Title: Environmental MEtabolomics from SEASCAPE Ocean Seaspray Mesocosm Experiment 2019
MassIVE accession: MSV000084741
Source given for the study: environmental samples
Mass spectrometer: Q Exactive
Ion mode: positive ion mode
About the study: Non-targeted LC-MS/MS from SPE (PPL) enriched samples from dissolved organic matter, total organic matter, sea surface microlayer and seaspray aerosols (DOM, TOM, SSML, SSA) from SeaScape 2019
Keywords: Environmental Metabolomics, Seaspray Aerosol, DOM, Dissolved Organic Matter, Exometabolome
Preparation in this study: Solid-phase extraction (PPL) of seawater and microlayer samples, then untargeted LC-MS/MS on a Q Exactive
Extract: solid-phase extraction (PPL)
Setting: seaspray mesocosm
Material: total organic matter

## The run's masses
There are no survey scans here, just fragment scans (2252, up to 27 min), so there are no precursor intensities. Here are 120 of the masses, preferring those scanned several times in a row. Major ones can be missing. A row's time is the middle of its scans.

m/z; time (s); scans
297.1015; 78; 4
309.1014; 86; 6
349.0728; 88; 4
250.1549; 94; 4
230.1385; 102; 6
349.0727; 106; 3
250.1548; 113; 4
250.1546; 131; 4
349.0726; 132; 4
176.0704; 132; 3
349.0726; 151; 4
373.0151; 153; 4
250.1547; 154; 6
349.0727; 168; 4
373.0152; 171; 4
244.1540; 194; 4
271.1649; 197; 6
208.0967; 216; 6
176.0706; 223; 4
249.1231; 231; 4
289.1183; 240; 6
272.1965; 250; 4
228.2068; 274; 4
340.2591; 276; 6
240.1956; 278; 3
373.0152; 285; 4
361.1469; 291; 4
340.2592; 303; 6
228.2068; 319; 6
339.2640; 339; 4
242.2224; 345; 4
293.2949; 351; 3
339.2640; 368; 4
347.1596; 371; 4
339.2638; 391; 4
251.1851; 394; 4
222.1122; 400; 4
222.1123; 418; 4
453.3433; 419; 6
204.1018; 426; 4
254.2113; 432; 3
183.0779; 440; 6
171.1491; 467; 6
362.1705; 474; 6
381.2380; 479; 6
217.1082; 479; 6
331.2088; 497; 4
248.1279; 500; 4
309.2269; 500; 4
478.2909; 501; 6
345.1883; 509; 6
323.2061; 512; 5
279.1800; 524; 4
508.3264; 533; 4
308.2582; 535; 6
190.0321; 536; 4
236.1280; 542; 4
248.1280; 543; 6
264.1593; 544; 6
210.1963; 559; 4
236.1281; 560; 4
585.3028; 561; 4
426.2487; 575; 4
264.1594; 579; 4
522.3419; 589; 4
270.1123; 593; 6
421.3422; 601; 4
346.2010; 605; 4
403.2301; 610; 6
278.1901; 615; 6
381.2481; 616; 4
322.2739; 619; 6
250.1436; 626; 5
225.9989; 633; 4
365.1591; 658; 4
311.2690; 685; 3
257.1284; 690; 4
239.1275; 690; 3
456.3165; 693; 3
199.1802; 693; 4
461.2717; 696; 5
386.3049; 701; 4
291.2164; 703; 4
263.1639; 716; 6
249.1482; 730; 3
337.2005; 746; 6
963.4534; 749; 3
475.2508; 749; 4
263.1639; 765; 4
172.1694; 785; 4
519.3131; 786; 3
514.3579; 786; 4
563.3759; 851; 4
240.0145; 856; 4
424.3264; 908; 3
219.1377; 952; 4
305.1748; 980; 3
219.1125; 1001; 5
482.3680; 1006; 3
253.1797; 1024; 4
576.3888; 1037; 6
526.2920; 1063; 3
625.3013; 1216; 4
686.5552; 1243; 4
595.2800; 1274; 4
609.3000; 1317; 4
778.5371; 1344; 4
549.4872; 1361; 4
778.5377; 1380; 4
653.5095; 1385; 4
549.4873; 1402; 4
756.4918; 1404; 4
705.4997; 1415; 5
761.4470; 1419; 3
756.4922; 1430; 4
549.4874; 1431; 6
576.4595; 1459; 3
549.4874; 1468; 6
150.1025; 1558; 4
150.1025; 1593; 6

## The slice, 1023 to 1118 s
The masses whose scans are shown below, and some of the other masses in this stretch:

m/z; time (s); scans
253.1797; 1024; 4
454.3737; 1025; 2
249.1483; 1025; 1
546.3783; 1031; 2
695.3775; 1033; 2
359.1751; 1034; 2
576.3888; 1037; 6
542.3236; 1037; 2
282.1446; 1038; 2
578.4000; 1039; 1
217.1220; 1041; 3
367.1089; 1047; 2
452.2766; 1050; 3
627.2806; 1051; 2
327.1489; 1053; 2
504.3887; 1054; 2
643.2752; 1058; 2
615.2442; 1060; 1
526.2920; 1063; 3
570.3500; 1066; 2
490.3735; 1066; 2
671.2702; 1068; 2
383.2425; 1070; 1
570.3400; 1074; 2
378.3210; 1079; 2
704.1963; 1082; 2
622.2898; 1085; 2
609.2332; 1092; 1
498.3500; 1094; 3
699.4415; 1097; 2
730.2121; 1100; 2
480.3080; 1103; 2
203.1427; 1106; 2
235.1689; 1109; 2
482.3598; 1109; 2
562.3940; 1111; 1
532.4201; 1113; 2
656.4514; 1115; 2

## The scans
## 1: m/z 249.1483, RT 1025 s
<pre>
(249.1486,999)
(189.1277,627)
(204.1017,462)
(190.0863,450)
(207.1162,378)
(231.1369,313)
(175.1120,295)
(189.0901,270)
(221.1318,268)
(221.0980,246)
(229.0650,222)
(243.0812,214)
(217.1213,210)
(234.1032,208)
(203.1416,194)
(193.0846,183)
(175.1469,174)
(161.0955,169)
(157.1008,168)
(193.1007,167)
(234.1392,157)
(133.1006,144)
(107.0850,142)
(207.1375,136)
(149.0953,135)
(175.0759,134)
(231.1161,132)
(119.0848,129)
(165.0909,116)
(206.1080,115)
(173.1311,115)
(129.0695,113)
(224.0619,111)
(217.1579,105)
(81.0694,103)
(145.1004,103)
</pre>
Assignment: Ion C15H21O3+, likely [M+H]+ of C15H20O3; structure open.

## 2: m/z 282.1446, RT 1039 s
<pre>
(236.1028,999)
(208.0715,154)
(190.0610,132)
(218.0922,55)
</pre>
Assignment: [M+H]+ of C13H19N3O4; best candidate, uncertain: CCOC(=O)C(=CNc1cc(C)nn1C)C(=O)OCC.
Peaks: 236.1028 C11H14N3O3+ (C2H6O lost); 218.0922 C11H12N3O2+; 208.0715 C9H10N3O3+ (C4H10O lost)
Possible structures for C13H19N3O4 [M+H]+ (probability): 0.52 CCOC(=O)C(=CNc1cc(C)nn1C)C(=O)OCC; 0.06 CCOC(=O)C(=CNc1ccnn1CC)C(=O)OCC; 0.05 CCOC(=O)Nc1cc(NC(=O)OCC)c(C)nc1C; 0.37 none of these

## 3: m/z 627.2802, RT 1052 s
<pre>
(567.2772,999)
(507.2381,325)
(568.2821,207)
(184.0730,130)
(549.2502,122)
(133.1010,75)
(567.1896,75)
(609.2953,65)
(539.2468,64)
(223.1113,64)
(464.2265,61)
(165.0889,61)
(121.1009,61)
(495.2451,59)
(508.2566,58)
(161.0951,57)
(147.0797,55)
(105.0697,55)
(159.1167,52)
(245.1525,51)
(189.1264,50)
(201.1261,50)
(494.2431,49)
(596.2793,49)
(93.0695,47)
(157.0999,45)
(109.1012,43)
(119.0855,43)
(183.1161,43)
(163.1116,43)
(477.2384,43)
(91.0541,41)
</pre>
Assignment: Best ion formula, uncertain: C35H39N4O7+. A better scan would help confirm this.

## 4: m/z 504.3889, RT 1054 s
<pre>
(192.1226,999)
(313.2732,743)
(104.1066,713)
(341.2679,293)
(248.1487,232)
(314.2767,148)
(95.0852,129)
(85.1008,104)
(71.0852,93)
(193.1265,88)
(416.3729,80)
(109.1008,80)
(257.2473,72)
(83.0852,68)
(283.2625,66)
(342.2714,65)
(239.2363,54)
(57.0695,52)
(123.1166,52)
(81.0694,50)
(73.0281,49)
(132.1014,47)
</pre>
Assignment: Tentative formulas, best first: C27H54NO7+, score 0.82. Under C27H54NO7+: peaks explained: 416.3729 C24H50NO4+, 341.2679 C20H37O4+, 313.2732 C19H37O3+, 283.2625 C18H35O2+, 257.2473 C16H33O2+, 248.1487 C11H22NO5+, 239.2363 C16H31O+, 192.1226 C8H18NO4+, 123.1166 C9H15+, 109.1008 C8H13+, 95.0852 C7H11+, 85.1008 C6H13+, 83.0852 C6H11+, 81.0694 C6H9+, 73.0281 C3H5O2+, 71.0852 C5H11+, 57.0695 C4H9+. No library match.

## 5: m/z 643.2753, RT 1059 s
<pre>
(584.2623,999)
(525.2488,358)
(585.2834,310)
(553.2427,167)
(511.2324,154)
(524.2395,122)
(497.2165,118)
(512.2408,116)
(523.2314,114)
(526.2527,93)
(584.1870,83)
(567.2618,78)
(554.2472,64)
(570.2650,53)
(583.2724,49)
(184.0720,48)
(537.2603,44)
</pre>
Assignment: Ion C35H39N4O8+, likely [M+H]+ of C35H38N4O8; structure open. Likely class: Tetrapyrroles and derivatives.
Peaks: 585.2834 C34H39N3O6+•; 553.2427 C32H33N4O5+ (C3H6O3 lost); 524.2395 C28H34N3O7+; 523.2314 C30H35O8+; 184.0720 C7H10N3O3+

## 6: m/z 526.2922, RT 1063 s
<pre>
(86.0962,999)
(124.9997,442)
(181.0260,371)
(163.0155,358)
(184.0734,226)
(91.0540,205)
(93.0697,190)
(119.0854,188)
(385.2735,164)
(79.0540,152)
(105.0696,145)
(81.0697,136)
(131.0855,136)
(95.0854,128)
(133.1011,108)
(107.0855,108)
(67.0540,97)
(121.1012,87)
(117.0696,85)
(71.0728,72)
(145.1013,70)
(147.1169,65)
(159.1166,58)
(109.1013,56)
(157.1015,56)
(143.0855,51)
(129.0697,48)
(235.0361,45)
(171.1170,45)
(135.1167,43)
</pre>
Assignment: Best ion formula, uncertain: C27H45NO7P+. Likely class: Glycerophospholipids.
Peaks: 385.2735 C25H37O3+; 235.0361 C8H12O6P+; 184.0734 C5H15NO4P+; 181.0260 C5H10O5P+; 171.1170 C13H15+; 163.0155 C5H8O4P+; 159.1166 C12H15+; 157.1015 C12H13+; 147.1169 C11H15+; 145.1013 C11H13+; 143.0855 C11H11+; 135.1167 C10H15+; 133.1011 C10H13+; 131.0855 C10H11+; 129.0697 C10H9+; 124.9997 C2H6O4P+; 121.1012 C9H13+; 119.0854 C9H11+; 117.0696 C9H9+; 109.1013 C8H13+; 107.0855 C8H11+; 105.0696 C8H9+; 95.0854 C7H11+; 93.0697 C7H9+; 91.0540 C7H7+; 86.0962 C5H12N+; 81.0697 C6H9+; 79.0540 C6H7+; 67.0540 C5H7+

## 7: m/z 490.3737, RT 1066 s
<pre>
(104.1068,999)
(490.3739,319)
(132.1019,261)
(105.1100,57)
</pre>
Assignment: [M+H]+ of C26H51NO7; probably LDGCC 16:0, CCCCCCCCCCCCCCCC(=O)OCC(O)COC(OCC[N+](C)(C)C)C(=O)[O-] or a near isomer.
Peaks: 490.3739 precursor; 132.1019 C6H14NO2+; 104.1068 C5H14NO+

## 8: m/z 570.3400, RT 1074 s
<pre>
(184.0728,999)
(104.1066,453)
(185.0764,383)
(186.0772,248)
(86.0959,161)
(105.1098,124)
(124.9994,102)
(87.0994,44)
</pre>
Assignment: Small ions: 104.1066 C5H14NO+, 86.0959 C5H12N+. Possible markers: 104.1066 (choline). No formula scored well. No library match.

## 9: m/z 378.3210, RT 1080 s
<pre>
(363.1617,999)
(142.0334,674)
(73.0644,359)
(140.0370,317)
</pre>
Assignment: Ion formula C20H44NO5+; adduct and structure open. A better scan would help confirm this.

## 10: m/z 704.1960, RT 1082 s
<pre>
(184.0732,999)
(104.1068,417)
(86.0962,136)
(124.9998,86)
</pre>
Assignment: Small ions: 104.1068 C5H14NO+, 86.0962 C5H12N+. Possible markers: 104.1068 (choline). No formula scored well. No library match.

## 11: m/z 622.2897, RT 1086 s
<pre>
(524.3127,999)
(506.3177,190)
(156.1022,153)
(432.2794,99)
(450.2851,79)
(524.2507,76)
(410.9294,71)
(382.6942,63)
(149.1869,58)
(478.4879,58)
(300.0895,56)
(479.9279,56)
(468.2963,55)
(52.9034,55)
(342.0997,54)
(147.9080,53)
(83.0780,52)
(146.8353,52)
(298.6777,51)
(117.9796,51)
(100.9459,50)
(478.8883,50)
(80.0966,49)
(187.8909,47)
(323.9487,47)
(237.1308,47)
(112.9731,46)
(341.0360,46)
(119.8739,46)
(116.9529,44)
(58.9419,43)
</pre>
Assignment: Losses from the precursor: H3PO4 to 524.3127. Small ions: 156.1022 C8H14NO2+. No formula scored well. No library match.

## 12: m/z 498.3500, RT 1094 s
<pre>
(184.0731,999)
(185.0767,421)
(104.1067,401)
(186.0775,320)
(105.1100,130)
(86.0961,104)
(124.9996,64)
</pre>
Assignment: Small ions: 104.1067 C5H14NO+, 86.0961 C5H12N+. Possible markers: 104.1067 (choline). No formula scored well. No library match.

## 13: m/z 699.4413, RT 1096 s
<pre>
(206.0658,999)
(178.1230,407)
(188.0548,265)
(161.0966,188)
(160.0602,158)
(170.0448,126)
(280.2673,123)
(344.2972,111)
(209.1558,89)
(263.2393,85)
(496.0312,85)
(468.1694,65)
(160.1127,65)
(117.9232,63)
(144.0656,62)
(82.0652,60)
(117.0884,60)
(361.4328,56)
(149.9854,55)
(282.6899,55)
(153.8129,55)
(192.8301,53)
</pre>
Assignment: Small ions: 170.0448 C7H8NO4+, 160.0602 C6H10NO4+, 144.0656 C6H10NO3+, 82.0652 C5H8N+. No formula scored well. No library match.

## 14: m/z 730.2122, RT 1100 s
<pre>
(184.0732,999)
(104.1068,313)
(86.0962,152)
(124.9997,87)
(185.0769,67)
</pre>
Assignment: Small ions: 104.1068 C5H14NO+, 86.0962 C5H12N+. Possible markers: 104.1068 (choline). No formula scored well. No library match.

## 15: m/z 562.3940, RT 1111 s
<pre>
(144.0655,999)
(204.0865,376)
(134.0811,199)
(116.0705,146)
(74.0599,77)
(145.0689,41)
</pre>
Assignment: Small ions: 144.0655 C6H10NO3+, 134.0811 C5H12NO3+, 116.0705 C5H10NO2+, 74.0599 C3H8NO+. Tentative formulas, best first: C29H56NO9+, score 0.87. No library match.

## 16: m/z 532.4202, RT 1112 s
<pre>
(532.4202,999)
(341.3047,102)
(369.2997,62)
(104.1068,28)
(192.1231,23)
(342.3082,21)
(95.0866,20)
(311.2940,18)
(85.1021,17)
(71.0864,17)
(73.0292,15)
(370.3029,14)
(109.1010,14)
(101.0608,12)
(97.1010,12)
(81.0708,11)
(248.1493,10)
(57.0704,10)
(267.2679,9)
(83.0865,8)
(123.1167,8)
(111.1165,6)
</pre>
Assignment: Best ion formula, uncertain: C29H58NO7+. This spectrum alone may not be enough to confirm it.
Peaks: 532.4202 precursor; 369.2997 C22H41O4+; 341.3047 C21H41O3+; 311.2940 C20H39O2+; 267.2679 C18H35O+; 248.1493 C11H22NO5+; 192.1231 C8H18NO4+; 123.1167 C9H15+; 111.1165 C8H15+; 109.1010 C8H13+; 97.1010 C7H13+; 73.0292 C3H5O2+; 71.0864 C5H11+; 57.0704 C4H9+

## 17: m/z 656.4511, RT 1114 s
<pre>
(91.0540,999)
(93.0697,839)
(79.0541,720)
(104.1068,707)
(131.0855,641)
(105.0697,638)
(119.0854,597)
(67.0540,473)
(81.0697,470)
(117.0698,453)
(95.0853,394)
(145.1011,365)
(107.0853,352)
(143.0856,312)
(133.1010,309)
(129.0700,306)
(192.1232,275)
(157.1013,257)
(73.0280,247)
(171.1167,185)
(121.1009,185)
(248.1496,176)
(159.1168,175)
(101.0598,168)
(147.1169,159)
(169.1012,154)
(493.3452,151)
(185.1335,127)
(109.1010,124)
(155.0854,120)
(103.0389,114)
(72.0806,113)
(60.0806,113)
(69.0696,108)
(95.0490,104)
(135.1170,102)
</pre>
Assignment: Tentative formulas, best first: C39H62NO7+, score 0.81. Under C39H62NO7+: fragments: 493.3452 C36H45O+, 248.1496 C11H22NO5+, 192.1232 C8H18NO4+, 171.1167 C13H15+, 169.1012 C13H13+, 159.1168 C12H15+, 157.1013 C12H13+, 155.0854 C12H11+, 147.1169 C11H15+, 145.1011 C11H13+, 143.0856 C11H11+, 135.1170 C10H15+, 133.1010 C10H13+, 131.0855 C10H11+, 129.0700 C10H9+, 121.1009 C9H13+, 119.0854 C9H11+, 117.0698 C9H9+, 109.1010 C8H13+, 107.0853 C8H11+, 105.0697 C8H9+, 104.1068 C5H14NO+, 103.0389 C4H7O3+, 101.0598 C5H9O2+, 95.0853 C7H11+, 95.0490 C6H7O+, 93.0697 C7H9+, 91.0540 C7H7+, 81.0697 C6H9+, 79.0541 C6H7+, 73.0280 C3H5O2+, 72.0806 C4H10N+, 69.0696 C5H9+, 67.0540 C5H7+, 60.0806 C3H10N+. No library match.

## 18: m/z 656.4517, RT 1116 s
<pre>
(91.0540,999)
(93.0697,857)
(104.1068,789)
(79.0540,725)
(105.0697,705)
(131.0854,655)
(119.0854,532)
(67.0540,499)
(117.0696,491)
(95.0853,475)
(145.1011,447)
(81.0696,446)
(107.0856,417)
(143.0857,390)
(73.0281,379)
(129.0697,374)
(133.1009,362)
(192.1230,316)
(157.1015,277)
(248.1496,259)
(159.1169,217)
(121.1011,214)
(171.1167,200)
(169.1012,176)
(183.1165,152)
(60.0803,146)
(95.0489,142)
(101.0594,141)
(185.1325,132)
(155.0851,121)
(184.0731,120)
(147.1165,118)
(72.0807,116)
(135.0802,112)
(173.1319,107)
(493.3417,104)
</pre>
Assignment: Tentative formulas, best first: C39H62NO7+, score 0.82. Top candidate: [M+H]+ of C39H61NO7. Under C39H62NO7+: peaks explained: 248.1496 C11H22NO5+, 192.1230 C8H18NO4+, 185.1325 C14H17+, 183.1165 C14H15+, 173.1319 C13H17+, 171.1167 C13H15+, 169.1012 C13H13+, 159.1169 C12H15+, 157.1015 C12H13+, 155.0851 C12H11+, 147.1165 C11H15+, 145.1011 C11H13+, 143.0857 C11H11+, 135.0802 C9H11O+, 133.1009 C10H13+, 131.0854 C10H11+, 129.0697 C10H9+, 121.1011 C9H13+, 119.0854 C9H11+, 117.0696 C9H9+, 107.0856 C8H11+, 105.0697 C8H9+, 104.1068 C5H14NO+, 101.0594 C5H9O2+, 95.0853 C7H11+, 95.0489 C6H7O+, 93.0697 C7H9+, 91.0540 C7H7+, 81.0696 C6H9+, 79.0540 C6H7+, 73.0281 C3H5O2+, 72.0807 C4H10N+, 67.0540 C5H7+, 60.0803 C3H10N+. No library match.

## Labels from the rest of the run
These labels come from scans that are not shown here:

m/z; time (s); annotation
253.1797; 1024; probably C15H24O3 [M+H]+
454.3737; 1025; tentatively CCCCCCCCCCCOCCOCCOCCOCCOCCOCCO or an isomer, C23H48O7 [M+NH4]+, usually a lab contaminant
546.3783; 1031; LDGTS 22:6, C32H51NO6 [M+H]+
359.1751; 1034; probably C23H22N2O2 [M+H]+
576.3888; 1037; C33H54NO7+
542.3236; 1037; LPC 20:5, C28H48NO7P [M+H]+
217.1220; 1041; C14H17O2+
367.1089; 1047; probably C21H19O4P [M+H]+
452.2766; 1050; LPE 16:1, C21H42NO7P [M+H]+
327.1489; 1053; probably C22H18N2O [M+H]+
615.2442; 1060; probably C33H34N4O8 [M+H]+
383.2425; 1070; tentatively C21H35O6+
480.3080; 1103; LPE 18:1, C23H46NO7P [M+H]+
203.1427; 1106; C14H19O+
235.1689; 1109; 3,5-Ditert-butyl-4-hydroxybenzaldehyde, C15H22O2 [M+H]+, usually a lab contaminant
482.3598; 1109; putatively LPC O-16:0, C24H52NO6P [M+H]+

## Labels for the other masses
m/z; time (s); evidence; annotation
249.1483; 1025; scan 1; probably C15H20O3 [M+H]+
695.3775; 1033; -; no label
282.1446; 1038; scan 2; tentatively CCOC(=O)C(=CNc1cc(C)nn1C)C(=O)OCC, C13H19N3O4 [M+H]+
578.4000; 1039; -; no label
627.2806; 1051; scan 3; tentatively C35H39N4O7+
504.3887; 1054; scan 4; no label
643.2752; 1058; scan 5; probably C35H38N4O8 [M+H]+
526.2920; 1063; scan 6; tentatively C27H45NO7P+
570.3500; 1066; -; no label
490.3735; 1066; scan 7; likely LDGCC 16:0 or an isomer, C26H51NO7 [M+H]+
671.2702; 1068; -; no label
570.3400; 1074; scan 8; no label
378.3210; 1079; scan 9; probably C20H44NO5+
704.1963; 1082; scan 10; no label
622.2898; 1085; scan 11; no label
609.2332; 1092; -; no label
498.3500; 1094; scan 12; no label
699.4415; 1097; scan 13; no label
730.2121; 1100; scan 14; no label
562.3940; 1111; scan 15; no label
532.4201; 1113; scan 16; tentatively C29H58NO7+
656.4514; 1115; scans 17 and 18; no label